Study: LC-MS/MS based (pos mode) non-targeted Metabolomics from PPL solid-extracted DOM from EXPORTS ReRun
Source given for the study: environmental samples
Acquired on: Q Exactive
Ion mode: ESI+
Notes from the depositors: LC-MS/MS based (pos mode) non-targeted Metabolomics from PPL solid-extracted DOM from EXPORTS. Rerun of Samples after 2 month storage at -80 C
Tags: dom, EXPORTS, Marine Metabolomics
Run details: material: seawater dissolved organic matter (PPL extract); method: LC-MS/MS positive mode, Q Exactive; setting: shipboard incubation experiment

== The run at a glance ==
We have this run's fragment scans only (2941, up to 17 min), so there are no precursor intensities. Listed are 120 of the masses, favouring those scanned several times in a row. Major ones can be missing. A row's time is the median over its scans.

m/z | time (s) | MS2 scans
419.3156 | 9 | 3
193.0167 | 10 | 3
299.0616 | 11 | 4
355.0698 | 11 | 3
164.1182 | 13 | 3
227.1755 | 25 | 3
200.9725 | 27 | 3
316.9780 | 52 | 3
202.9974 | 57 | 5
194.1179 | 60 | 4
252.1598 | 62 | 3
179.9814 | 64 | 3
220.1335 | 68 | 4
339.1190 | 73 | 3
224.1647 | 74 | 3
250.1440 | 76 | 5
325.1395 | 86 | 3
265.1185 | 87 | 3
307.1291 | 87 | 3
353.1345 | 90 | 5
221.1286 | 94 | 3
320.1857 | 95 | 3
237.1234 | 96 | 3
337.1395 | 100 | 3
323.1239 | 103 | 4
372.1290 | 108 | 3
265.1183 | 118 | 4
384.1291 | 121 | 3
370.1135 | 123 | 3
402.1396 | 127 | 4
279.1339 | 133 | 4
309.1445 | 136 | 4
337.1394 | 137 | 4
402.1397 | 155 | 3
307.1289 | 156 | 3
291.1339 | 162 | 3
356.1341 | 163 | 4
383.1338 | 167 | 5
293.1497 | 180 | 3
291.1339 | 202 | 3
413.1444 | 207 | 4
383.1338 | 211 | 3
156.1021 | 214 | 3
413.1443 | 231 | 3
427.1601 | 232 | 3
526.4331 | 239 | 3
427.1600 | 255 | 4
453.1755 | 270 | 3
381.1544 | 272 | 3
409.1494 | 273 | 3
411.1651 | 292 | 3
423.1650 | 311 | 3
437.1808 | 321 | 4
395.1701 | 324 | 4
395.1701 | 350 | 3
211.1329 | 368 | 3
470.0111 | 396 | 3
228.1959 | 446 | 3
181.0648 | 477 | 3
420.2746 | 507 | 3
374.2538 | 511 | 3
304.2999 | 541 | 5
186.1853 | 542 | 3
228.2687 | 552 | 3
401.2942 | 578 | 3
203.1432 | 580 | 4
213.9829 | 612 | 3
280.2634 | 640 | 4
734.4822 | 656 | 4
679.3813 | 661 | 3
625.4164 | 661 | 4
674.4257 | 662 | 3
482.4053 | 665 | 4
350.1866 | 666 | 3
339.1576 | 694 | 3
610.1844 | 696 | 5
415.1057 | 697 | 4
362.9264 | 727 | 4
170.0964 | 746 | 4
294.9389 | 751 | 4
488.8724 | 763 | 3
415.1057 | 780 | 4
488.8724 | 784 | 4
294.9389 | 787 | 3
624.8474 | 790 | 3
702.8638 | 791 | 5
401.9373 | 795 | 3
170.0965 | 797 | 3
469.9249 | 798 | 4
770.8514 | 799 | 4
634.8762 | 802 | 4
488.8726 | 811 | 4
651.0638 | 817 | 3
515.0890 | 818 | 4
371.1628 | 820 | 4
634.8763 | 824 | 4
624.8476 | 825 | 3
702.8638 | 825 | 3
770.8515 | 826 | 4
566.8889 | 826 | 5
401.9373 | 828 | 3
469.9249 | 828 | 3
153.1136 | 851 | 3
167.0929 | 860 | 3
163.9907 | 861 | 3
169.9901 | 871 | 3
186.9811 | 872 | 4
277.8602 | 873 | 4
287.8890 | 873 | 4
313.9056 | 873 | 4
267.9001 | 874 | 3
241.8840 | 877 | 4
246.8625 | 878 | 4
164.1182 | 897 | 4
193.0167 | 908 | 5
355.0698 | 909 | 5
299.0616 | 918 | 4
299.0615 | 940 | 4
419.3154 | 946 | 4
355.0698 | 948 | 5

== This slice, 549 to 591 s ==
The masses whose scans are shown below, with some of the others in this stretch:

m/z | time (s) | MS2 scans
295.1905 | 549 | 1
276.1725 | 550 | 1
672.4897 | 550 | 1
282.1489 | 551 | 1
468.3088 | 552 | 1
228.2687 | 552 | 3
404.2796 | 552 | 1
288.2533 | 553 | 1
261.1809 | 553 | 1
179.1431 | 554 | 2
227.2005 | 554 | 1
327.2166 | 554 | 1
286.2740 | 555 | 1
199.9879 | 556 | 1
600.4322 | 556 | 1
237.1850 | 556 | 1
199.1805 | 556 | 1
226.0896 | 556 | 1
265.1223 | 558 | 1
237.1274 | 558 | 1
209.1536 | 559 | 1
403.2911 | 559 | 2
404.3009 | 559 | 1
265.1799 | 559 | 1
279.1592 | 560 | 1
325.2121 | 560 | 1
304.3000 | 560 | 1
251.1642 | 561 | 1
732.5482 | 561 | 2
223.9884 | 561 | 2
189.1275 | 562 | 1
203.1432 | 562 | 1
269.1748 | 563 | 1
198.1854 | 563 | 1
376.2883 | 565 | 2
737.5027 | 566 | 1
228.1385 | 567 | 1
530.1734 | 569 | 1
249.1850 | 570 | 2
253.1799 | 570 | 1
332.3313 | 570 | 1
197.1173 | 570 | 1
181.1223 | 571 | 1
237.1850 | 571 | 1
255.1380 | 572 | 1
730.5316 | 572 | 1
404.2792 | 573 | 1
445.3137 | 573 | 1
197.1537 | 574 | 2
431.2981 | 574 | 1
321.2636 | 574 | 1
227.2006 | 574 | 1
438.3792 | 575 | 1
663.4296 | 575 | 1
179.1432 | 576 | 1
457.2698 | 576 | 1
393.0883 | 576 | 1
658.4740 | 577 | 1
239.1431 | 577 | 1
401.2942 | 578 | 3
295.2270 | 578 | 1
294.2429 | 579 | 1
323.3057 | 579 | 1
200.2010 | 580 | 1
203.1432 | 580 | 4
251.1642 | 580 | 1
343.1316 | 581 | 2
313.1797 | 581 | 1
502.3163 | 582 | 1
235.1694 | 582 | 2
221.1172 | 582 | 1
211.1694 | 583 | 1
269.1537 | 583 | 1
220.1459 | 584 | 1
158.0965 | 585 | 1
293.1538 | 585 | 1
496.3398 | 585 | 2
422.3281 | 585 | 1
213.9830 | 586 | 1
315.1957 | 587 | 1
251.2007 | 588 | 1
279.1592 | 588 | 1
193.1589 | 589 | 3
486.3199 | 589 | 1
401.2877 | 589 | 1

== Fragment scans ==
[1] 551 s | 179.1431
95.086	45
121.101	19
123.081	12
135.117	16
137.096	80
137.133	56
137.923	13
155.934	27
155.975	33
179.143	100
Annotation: The ion is C12H19O+. Estimated probability 1.00.
Assigned peaks: 95.086 C7H11+ loss of C5H8O; 121.101 C9H13+ loss of C3H6O; 123.081 C8H11O+ loss of C4H8; 135.117 C10H15+ loss of C2H4O; 137.096 C9H13O+ loss of C3H6; 137.133 C10H17+ loss of C2H2O; 179.143 C12H19O+ precursor

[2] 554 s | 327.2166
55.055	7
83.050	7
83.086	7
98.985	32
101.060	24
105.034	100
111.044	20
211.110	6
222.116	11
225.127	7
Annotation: Best ion formula, uncertain: C18H31O5+. Estimated probability 0.75.
Assigned peaks: 55.055 C4H7+; 83.050 C5H7O+; 83.086 C6H11+; 101.060 C5H9O2+; 105.034 C7H5O+; 111.044 C6H7O2+

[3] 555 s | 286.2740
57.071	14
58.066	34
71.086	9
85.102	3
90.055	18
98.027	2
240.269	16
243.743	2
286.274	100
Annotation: Likely formula C17H35NO2 ([M+H]+, ion C17H36NO2+). Estimated probability 0.98. Likely class: Carboxylic acids and derivatives.
Assigned peaks: 57.071 C4H9+; 58.066 C3H8N+; 71.086 C5H11+; 85.102 C6H13+; 90.055 C3H8NO2+; 240.269 C16H34N+ loss of CH2O2; 286.274 C17H36NO2+ precursor

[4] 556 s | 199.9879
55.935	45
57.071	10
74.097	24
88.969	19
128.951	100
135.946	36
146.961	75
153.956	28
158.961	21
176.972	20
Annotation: Reads as inorganic or metal-containing ion. Estimated probability 0.80.

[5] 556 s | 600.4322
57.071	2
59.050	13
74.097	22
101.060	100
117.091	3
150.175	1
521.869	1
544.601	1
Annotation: Tentative formulas, best first: C29H62NO11+, score 0.58. Under C29H62NO11+: fragment formulas: 101.060 C5H9O2+, 59.050 C3H7O+.

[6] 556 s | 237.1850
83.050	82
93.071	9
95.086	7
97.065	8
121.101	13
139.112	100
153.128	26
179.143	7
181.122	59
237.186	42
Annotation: The ion is C15H25O2+. Estimated probability 1.00.
Assigned peaks: 83.050 C5H7O+; 93.071 C7H9+; 95.086 C7H11+; 97.065 C6H9O+; 121.101 C9H13+; 139.112 C9H15O+ loss of C6H10O; 153.128 C10H17O+ loss of C5H8O; 179.143 C12H19O+ loss of C3H6O; 181.122 C11H17O2+ loss of C4H8; 237.186 C15H25O2+ precursor

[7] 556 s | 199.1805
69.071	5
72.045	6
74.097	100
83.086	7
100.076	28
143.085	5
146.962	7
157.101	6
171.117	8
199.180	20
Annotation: Likely formula C11H22N2O ([M+H]+, ion C11H23N2O+). Estimated probability 0.92. Likely class: Organic carbonic acids and derivatives.
Assigned peaks: 69.071 C5H9+; 72.045 C3H6NO+; 74.097 C4H12N+; 83.086 C6H11+; 100.076 C5H10NO+ loss of C6H13N; 199.180 C11H23N2O+ precursor
Ranked candidates for C11H22N2O [M+H]+: 3-cyclohexyl-1,1-diethylurea, CCN(CC)C(=O)NC1CCCCC1, p=0.20; something else, p=0.80

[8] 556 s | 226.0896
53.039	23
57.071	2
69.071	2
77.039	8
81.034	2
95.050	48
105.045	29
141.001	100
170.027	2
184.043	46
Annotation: Likely formula C11H15NO2S ([M+H]+, ion C11H16NO2S+). Estimated probability 0.91. Likely class: Benzene and substituted derivatives.
Assigned peaks: 53.039 C4H5+; 77.039 C6H5+; 95.050 C6H7O+; 141.001 C6H5O2S+ loss of C5H11N; 184.043 C8H10NO2S+ loss of C3H6
Ranked candidates for C11H15NO2S [M+H]+: N-pent-4-en-2-ylbenzenesulfonamide, C=CCC(C)NS(=O)(=O)c1ccccc1, p=0.19; something else, p=0.81

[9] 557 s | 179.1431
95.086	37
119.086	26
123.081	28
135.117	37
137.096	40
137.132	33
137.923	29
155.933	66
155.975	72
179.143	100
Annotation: Likely formula C12H18O ([M+H]+, ion C12H19O+). Estimated probability 0.72.
Assigned peaks: 95.086 C7H11+ loss of C5H8O; 119.086 C9H11+ loss of C3H8O; 123.081 C8H11O+ loss of C4H8; 135.117 C10H15+ loss of C2H4O; 137.096 C9H13O+ loss of C3H6; 137.132 C10H17+ loss of C2H2O; 179.143 C12H19O+ precursor

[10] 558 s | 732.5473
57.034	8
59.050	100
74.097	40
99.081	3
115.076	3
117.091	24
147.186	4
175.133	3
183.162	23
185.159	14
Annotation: The ion is C36H78NO13+. Estimated probability 0.96.
Assigned peaks: 57.034 C3H5O+; 59.050 C3H7O+; 117.091 C6H13O2+

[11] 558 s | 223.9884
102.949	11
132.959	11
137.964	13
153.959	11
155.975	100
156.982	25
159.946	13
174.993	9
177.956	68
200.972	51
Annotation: Reads as inorganic or metal-containing ion. Estimated probability 0.80.

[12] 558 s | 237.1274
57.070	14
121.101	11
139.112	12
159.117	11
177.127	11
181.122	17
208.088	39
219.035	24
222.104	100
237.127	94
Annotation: The ion is C17H17O+. Estimated probability 0.97.
Assigned peaks: 57.070 C4H9+; 121.101 C9H13+; 208.088 C15H12O+•; 222.104 C16H14O+•; 237.127 C17H17O+ precursor

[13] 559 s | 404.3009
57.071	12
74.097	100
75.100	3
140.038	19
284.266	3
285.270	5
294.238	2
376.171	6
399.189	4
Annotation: Best ion formula, uncertain: C21H42NO6+. Estimated probability 0.54.
Assigned peaks: 57.071 C4H9+; 74.097 C4H12N+

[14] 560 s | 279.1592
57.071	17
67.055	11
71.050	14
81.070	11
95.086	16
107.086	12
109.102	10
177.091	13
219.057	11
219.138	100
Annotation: Likely formula C16H22O4 ([M+H]+, ion C16H23O4+). Estimated probability 0.83.
Assigned peaks: 57.071 C4H9+; 67.055 C5H7+; 71.050 C4H7O+; 81.070 C6H9+; 95.086 C7H11+; 107.086 C8H11+; 109.102 C8H13+; 177.091 C11H13O2+; 219.138 C14H19O2+ loss of C2H4O2
Ranked candidates for C16H22O4 [M+H]+: COC(=O)C1(C)CCCC2(C)C3=C(CCC12)C(=O)OC3, p=0.06; CC1(C)CCCC2(C)C3C(=CCC12)C(=O)OC3OC=O, p=0.06; Norbotrydialone acetate, CC(=O)OC1CC(C)C2=C3C1C(C)(C)CC3(C)OC2=O, p=0.04; something else, p=0.84

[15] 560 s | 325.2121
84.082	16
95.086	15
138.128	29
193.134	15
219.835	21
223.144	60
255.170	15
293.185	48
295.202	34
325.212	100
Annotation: Best ion formula, uncertain: C17H29N2O4+. Estimated probability 0.59.
Assigned peaks: 84.082 C5H10N+; 95.086 C7H11+; 138.128 C9H16N+; 193.134 C11H17N2O+; 223.144 C12H19N2O2+; 295.202 C16H27N2O3+ loss of CH2O; 325.212 C17H29N2O4+ precursor

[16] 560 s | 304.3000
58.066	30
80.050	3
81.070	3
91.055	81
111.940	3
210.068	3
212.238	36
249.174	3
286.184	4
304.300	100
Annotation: Benzododecinium, CCCCCCCCCCCC[N+](C)(C)Cc1ccccc1 or a close isomer (C21H38N, [M]+). Estimated probability 0.96.
Assigned peaks: 58.066 C3H8N+; 80.050 C5H6N+; 91.055 C7H7+; 212.238 C14H30N+ loss of C7H8; 304.300 C21H38N+ precursor

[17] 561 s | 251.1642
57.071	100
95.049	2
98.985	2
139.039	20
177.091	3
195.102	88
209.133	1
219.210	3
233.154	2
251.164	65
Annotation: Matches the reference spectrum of 3,5-Di-Tert-Butyl-4-Hydroxybenzoic Acid. Formula C15H22O3, ion [M+H]+, structure CC(C)(C)c1cc(C(=O)O)cc(C(C)(C)C)c1O. A positional isomer or stereoisomer could give the same spectrum. Belongs to Benzene and substituted derivatives.
Assigned peaks: 57.071 C4H9+ (*C(C)(C)C); 95.049 C6H7O+; 139.039 C7H7O3+; 177.091 C11H13O2+ loss of C4H10O; 195.102 C11H15O3+ (*c1cc(C(=O)O)cc(C(C)(C)C)c1O); 233.154 C15H21O2+ loss of H2O; 251.164 C15H23O3+ precursor

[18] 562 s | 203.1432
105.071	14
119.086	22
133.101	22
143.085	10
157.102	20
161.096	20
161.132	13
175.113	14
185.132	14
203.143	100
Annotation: The ion is C14H19O+. Estimated probability 1.00.
Assigned peaks: 105.071 C8H9+ loss of C6H10O; 119.086 C9H11+ loss of C5H8O; 133.101 C10H13+ loss of C4H6O; 143.085 C11H11+ loss of C3H8O; 157.102 C12H13+ loss of C2H6O; 161.096 C11H13O+ loss of C3H6; 161.132 C12H17+ loss of C2H2O; 175.113 C12H15O+ loss of C2H4; 185.132 C14H17+ loss of H2O; 203.143 C14H19O+ precursor

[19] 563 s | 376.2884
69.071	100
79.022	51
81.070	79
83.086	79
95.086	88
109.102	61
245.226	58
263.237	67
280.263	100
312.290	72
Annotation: Tentative formulas, best first: C20H42NO3S+, score 0.54. If right, neutral C20H41NO3S, [M+H]+. Under C20H42NO3S+: assigned product ions: 312.290 C19H38NO2+, 280.263 C18H34NO+, 263.237 C18H31O+, 245.226 C18H29+, 109.102 C8H13+, 95.086 C7H11+, 83.086 C6H11+, 81.070 C6H9+, 79.022 C2H7OS+, 69.071 C5H9+.

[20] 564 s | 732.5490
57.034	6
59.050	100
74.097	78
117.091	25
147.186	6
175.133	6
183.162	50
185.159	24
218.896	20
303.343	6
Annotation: The ion is C36H78NO13+. Estimated probability 0.96. Likely class: Organooxygen compounds.
Assigned peaks: 57.034 C3H5O+; 59.050 C3H7O+; 117.091 C6H13O2+; 175.133 C9H19O3+

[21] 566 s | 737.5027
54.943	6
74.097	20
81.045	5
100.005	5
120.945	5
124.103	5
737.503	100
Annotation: The ion is C36H74NaO13+. This ion alone may not settle the call.

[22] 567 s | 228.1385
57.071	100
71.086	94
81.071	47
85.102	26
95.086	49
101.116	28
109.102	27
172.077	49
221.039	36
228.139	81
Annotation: The ion is C15H18NO+. Estimated probability 0.93.
Assigned peaks: 57.071 C4H9+; 71.086 C5H11+; 81.071 C6H9+; 85.102 C6H13+; 95.086 C7H11+; 109.102 C8H13+; 172.077 C11H10NO+ loss of C4H8; 228.139 C15H18NO+ precursor

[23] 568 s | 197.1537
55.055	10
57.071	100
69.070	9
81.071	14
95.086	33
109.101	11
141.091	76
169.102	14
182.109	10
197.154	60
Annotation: Likely formula C12H20O2 ([M+H]+, ion C12H21O2+). Estimated probability 0.95.
Assigned peaks: 55.055 C4H7+; 57.071 C4H9+; 69.070 C5H9+; 81.071 C6H9+; 95.086 C7H11+; 109.101 C8H13+ loss of C4H8O2; 141.091 C8H13O2+ loss of C4H8; 197.154 C12H21O2+ precursor

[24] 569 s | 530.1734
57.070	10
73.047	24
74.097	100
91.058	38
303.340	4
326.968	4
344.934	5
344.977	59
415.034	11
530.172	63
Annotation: Fragments with one fitting formula: 74.097 C4H12N+, 57.070 C4H9+.

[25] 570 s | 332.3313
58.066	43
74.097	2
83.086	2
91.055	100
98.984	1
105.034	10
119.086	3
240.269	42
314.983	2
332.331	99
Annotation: Likely Benzyl-dimethyl-tetradecylammonium, CCCCCCCCCCCCCC[N+](C)(C)Cc1ccccc1 or a close isomer (C23H42N, [M]+). Estimated probability 0.80. Likely class: Benzene and substituted derivatives.
Assigned peaks: 58.066 C3H8N+; 91.055 C7H7+; 240.269 C16H34N+ loss of C7H8; 332.331 C23H42N+ precursor

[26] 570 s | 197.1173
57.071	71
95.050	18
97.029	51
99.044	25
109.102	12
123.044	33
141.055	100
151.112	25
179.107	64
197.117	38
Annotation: Likely formula C11H16O3 ([M+H]+, ion C11H17O3+). Estimated probability 0.80.
Assigned peaks: 57.071 C4H9+; 95.050 C6H7O+; 97.029 C5H5O2+; 99.044 C5H7O2+ loss of C6H10O; 109.102 C8H13+ loss of C3H4O3; 123.044 C7H7O2+ loss of C4H10O; 141.055 C7H9O3+ loss of C4H8; 151.112 C10H15O+ loss of CH2O2; 179.107 C11H15O2+ loss of H2O; 197.117 C11H17O3+ precursor

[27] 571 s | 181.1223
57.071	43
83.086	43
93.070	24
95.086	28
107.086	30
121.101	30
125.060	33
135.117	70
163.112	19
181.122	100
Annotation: Likely formula C11H16O2 ([M+H]+, ion C11H17O2+). Estimated probability 0.99.
Assigned peaks: 57.071 C4H9+; 83.086 C6H11+ loss of C5H6O2; 93.070 C7H9+ loss of C4H8O2; 95.086 C7H11+ loss of C4H6O2; 107.086 C8H11+ loss of C3H6O2; 121.101 C9H13+ loss of C2H4O2; 125.060 C7H9O2+ loss of C4H8; 135.117 C10H15+ loss of CH2O2; 163.112 C11H15O+ loss of H2O; 181.122 C11H17O2+ precursor

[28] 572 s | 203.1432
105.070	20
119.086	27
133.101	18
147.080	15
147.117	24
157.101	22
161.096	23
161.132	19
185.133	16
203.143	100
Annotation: The ion is C14H19O+. Estimated probability 1.00.
Assigned peaks: 105.070 C8H9+ loss of C6H10O; 119.086 C9H11+ loss of C5H8O; 133.101 C10H13+ loss of C4H6O; 147.080 C10H11O+ loss of C4H8; 147.117 C11H15+ loss of C3H4O; 157.101 C12H13+ loss of C2H6O; 161.096 C11H13O+ loss of C3H6; 161.132 C12H17+ loss of C2H2O; 185.133 C14H17+ loss of H2O; 203.143 C14H19O+ precursor

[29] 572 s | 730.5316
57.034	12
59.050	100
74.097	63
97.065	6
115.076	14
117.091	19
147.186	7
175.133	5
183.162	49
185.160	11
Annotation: Fragments with one fitting formula: 117.091 C6H13O2+, 115.076 C6H11O2+, 97.065 C6H9O+, 74.097 C4H12N+.

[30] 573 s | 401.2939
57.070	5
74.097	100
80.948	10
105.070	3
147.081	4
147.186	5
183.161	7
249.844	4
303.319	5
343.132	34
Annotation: Fragments with one fitting formula: 74.097 C4H12N+, 57.070 C4H9+.

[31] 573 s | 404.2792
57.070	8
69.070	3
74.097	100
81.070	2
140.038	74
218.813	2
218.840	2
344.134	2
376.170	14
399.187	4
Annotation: Fragments with one fitting formula: 74.097 C4H12N+, 57.070 C4H9+.

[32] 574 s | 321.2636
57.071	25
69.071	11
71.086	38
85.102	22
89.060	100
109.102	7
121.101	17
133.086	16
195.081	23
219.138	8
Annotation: Likely formula C17H36O5 ([M+H]+, ion C17H37O5+). Estimated probability 0.98. Likely class: Organooxygen compounds.
Assigned peaks: 57.071 C4H9+; 69.071 C5H9+; 71.086 C5H11+; 85.102 C6H13+; 109.102 C8H13+; 121.101 C9H13+
Ranked candidates for C17H36O5 [M+H]+: 2-[2-[2-(2-nonoxyethoxy)ethoxy]ethoxy]ethanol, CCCCCCCCCOCCOCCOCCOCCO, p=0.29; something else, p=0.71

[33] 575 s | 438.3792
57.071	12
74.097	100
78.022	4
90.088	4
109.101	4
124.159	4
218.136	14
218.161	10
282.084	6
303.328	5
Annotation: Fragments with one fitting formula: 74.097 C4H12N+, 57.071 C4H9+.

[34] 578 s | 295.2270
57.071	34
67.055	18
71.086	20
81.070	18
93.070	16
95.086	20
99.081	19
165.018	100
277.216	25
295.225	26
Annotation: The ion is C18H31O3+. Estimated probability 1.00.
Assigned peaks: 57.071 C4H9+; 67.055 C5H7+; 71.086 C5H11+; 81.070 C6H9+; 93.070 C7H9+; 95.086 C7H11+; 99.081 C6H11O+; 295.225 C18H31O3+ precursor

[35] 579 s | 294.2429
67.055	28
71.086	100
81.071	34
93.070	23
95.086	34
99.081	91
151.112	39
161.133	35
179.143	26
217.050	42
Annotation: The ion is C18H32NO2+. Estimated probability 0.99.
Assigned peaks: 67.055 C5H7+; 71.086 C5H11+; 81.071 C6H9+; 93.070 C7H9+; 95.086 C7H11+; 99.081 C6H11O+; 151.112 C10H15O+; 161.133 C12H17+; 179.143 C12H19O+

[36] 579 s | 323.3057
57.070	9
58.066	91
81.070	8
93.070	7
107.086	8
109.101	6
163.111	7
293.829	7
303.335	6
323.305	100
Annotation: Best ion formula, uncertain: C20H39N2O+. Estimated probability 0.68.
Assigned peaks: 57.070 C4H9+; 58.066 C3H8N+; 81.070 C6H9+; 93.070 C7H9+; 107.086 C8H11+; 109.101 C8H13+; 323.305 C20H39N2O+ precursor

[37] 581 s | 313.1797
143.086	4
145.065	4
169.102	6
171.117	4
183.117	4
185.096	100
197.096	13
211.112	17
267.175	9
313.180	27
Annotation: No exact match. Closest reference: 1,4a-dimethyl-9-oxo-7-propan-2-yl-3,4,10,10a-tetrahydro-2H-phenanthrene-1-carboxylic acid, CC(C)c1ccc2c(c1)C(=O)CC1C(C)(C(=O)O)CCCC21C ([M+H]+ 315.1955), shifted by -2.0157 (-H2). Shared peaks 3, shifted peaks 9. So [M+H]+ of C20H24O3. The scaffold is a hypothesis.
Assigned peaks: 145.065 C10H9O+; 171.117 C13H15+; 185.096 C13H13O+; 197.096 C14H13O+; 211.112 C15H15O+; 267.175 C19H23O+ loss of CH2O2; 313.180 C20H25O3+ precursor

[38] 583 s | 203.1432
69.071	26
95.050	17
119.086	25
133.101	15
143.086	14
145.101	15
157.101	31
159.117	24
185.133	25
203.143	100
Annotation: The ion is C14H19O+. Estimated probability 1.00.
Assigned peaks: 69.071 C5H9+; 95.050 C6H7O+; 119.086 C9H11+ loss of C5H8O; 133.101 C10H13+ loss of C4H6O; 143.086 C11H11+ loss of C3H8O; 145.101 C11H13+ loss of C3H6O; 157.101 C12H13+ loss of C2H6O; 159.117 C12H15+ loss of C2H4O; 185.133 C14H17+ loss of H2O; 203.143 C14H19O+ precursor

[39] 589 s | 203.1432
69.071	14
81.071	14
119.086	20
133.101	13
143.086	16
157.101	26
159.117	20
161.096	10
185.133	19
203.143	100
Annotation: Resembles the [M+H-2H2O]+ spectrum of Dihydrojasmonic Acid (CCCCCC1C(=O)CCC1CC(=O)O, m/z 177.1274); the precursor differs by +C2H2. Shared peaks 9, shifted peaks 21. Ion formula C14H19O+. Suggests C2H2 more (two carbons and a double bond). The scaffold is a hypothesis.
Assigned peaks: 69.071 C5H9+; 81.071 C6H9+; 119.086 C9H11+ loss of C5H8O; 133.101 C10H13+ loss of C4H6O; 143.086 C11H11+ loss of C3H8O; 157.101 C12H13+ loss of C2H6O; 159.117 C12H15+ loss of C2H4O; 161.096 C11H13O+ loss of C3H6; 185.133 C14H17+ loss of H2O; 203.143 C14H19O+ precursor

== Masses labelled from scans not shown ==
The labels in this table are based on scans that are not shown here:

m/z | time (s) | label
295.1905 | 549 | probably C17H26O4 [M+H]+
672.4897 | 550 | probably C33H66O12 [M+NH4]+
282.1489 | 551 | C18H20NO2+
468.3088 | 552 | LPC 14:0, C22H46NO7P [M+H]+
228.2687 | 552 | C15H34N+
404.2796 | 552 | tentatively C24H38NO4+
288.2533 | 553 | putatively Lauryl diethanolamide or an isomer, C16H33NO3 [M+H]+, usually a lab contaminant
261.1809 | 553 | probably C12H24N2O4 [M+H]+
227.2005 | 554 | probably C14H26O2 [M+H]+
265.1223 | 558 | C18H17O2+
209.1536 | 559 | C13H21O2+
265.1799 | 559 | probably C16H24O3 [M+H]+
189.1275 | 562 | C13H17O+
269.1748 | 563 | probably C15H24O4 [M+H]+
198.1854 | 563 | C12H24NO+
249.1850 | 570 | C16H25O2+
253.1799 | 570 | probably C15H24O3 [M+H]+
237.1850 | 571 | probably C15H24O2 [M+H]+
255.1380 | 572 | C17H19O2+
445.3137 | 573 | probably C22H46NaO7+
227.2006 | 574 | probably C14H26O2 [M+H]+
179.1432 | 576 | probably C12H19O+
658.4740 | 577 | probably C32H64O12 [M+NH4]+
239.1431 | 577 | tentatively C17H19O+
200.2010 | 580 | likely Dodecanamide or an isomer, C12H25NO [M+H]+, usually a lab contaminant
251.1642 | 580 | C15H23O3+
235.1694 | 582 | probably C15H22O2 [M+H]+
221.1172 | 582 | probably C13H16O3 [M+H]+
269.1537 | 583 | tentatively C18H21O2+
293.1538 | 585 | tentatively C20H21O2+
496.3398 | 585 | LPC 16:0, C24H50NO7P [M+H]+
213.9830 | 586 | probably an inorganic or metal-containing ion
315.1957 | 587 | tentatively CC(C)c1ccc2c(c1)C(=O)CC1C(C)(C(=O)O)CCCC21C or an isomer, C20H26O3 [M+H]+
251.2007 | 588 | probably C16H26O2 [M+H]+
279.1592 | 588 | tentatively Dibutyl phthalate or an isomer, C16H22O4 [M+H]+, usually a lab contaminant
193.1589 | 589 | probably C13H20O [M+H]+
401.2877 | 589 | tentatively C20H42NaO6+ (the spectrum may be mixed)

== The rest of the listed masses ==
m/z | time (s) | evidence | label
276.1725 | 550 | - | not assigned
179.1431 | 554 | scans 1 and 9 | probably C12H18O [M+H]+
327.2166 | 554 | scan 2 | tentatively C18H31O5+
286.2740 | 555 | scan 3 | probably C17H35NO2 [M+H]+
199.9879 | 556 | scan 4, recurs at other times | probably an inorganic or metal-containing ion (perhaps background, or a peak's tail)
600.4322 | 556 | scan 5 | not assigned
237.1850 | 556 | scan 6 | C15H25O2+
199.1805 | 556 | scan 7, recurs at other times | probably C11H22N2O [M+H]+ (perhaps background, or a peak's tail)
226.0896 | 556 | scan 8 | probably C11H15NO2S [M+H]+
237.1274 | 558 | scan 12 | C17H17O+
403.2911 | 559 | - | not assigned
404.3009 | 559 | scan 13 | tentatively C21H42NO6+
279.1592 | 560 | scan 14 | probably C16H22O4 [M+H]+
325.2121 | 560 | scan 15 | tentatively C17H29N2O4+
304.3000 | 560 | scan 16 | Benzododecinium or an isomer, C21H38N [M]+, usually a lab contaminant
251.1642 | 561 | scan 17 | putatively 3,5-Di-Tert-Butyl-4-Hydroxybenzoic Acid, C15H22O3 [M+H]+, usually a lab contaminant
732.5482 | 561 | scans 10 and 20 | C36H78NO13+
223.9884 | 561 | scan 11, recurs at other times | probably an inorganic or metal-containing ion (perhaps background, or a peak's tail)
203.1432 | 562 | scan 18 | C14H19O+
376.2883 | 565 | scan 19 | not assigned
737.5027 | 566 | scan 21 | probably C36H74NaO13+
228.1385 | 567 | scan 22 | C15H18NO+
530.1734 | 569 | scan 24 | not assigned
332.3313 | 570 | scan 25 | likely Benzyl-dimethyl-tetradecylammonium or an isomer, C23H42N [M]+, usually a lab contaminant
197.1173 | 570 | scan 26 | probably C11H16O3 [M+H]+
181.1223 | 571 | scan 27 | probably C11H16O2 [M+H]+
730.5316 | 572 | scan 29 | not assigned
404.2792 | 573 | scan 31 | not assigned
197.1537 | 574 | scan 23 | probably C12H20O2 [M+H]+
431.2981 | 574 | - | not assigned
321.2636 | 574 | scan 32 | probably C17H36O5 [M+H]+
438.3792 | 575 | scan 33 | not assigned
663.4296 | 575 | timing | probably [M+Na]+ of the molecule that gives 658.4740 (C32H64O12)
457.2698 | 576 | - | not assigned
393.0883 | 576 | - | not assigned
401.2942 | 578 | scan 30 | not assigned
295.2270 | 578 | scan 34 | C18H31O3+
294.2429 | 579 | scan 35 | C18H32NO2+
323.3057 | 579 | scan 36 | tentatively C20H39N2O+
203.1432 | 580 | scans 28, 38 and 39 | C14H19O+
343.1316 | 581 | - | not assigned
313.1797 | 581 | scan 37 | probably C20H24O3 [M+H]+
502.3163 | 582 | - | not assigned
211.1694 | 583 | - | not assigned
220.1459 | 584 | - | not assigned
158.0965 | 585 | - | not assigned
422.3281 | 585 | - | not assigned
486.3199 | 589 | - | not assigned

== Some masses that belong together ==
- At 577 s, 2 masses probably come from one molecule, C32H64O12: 658.4740 [M+NH4]+ and 663.4296 [M+Na]+.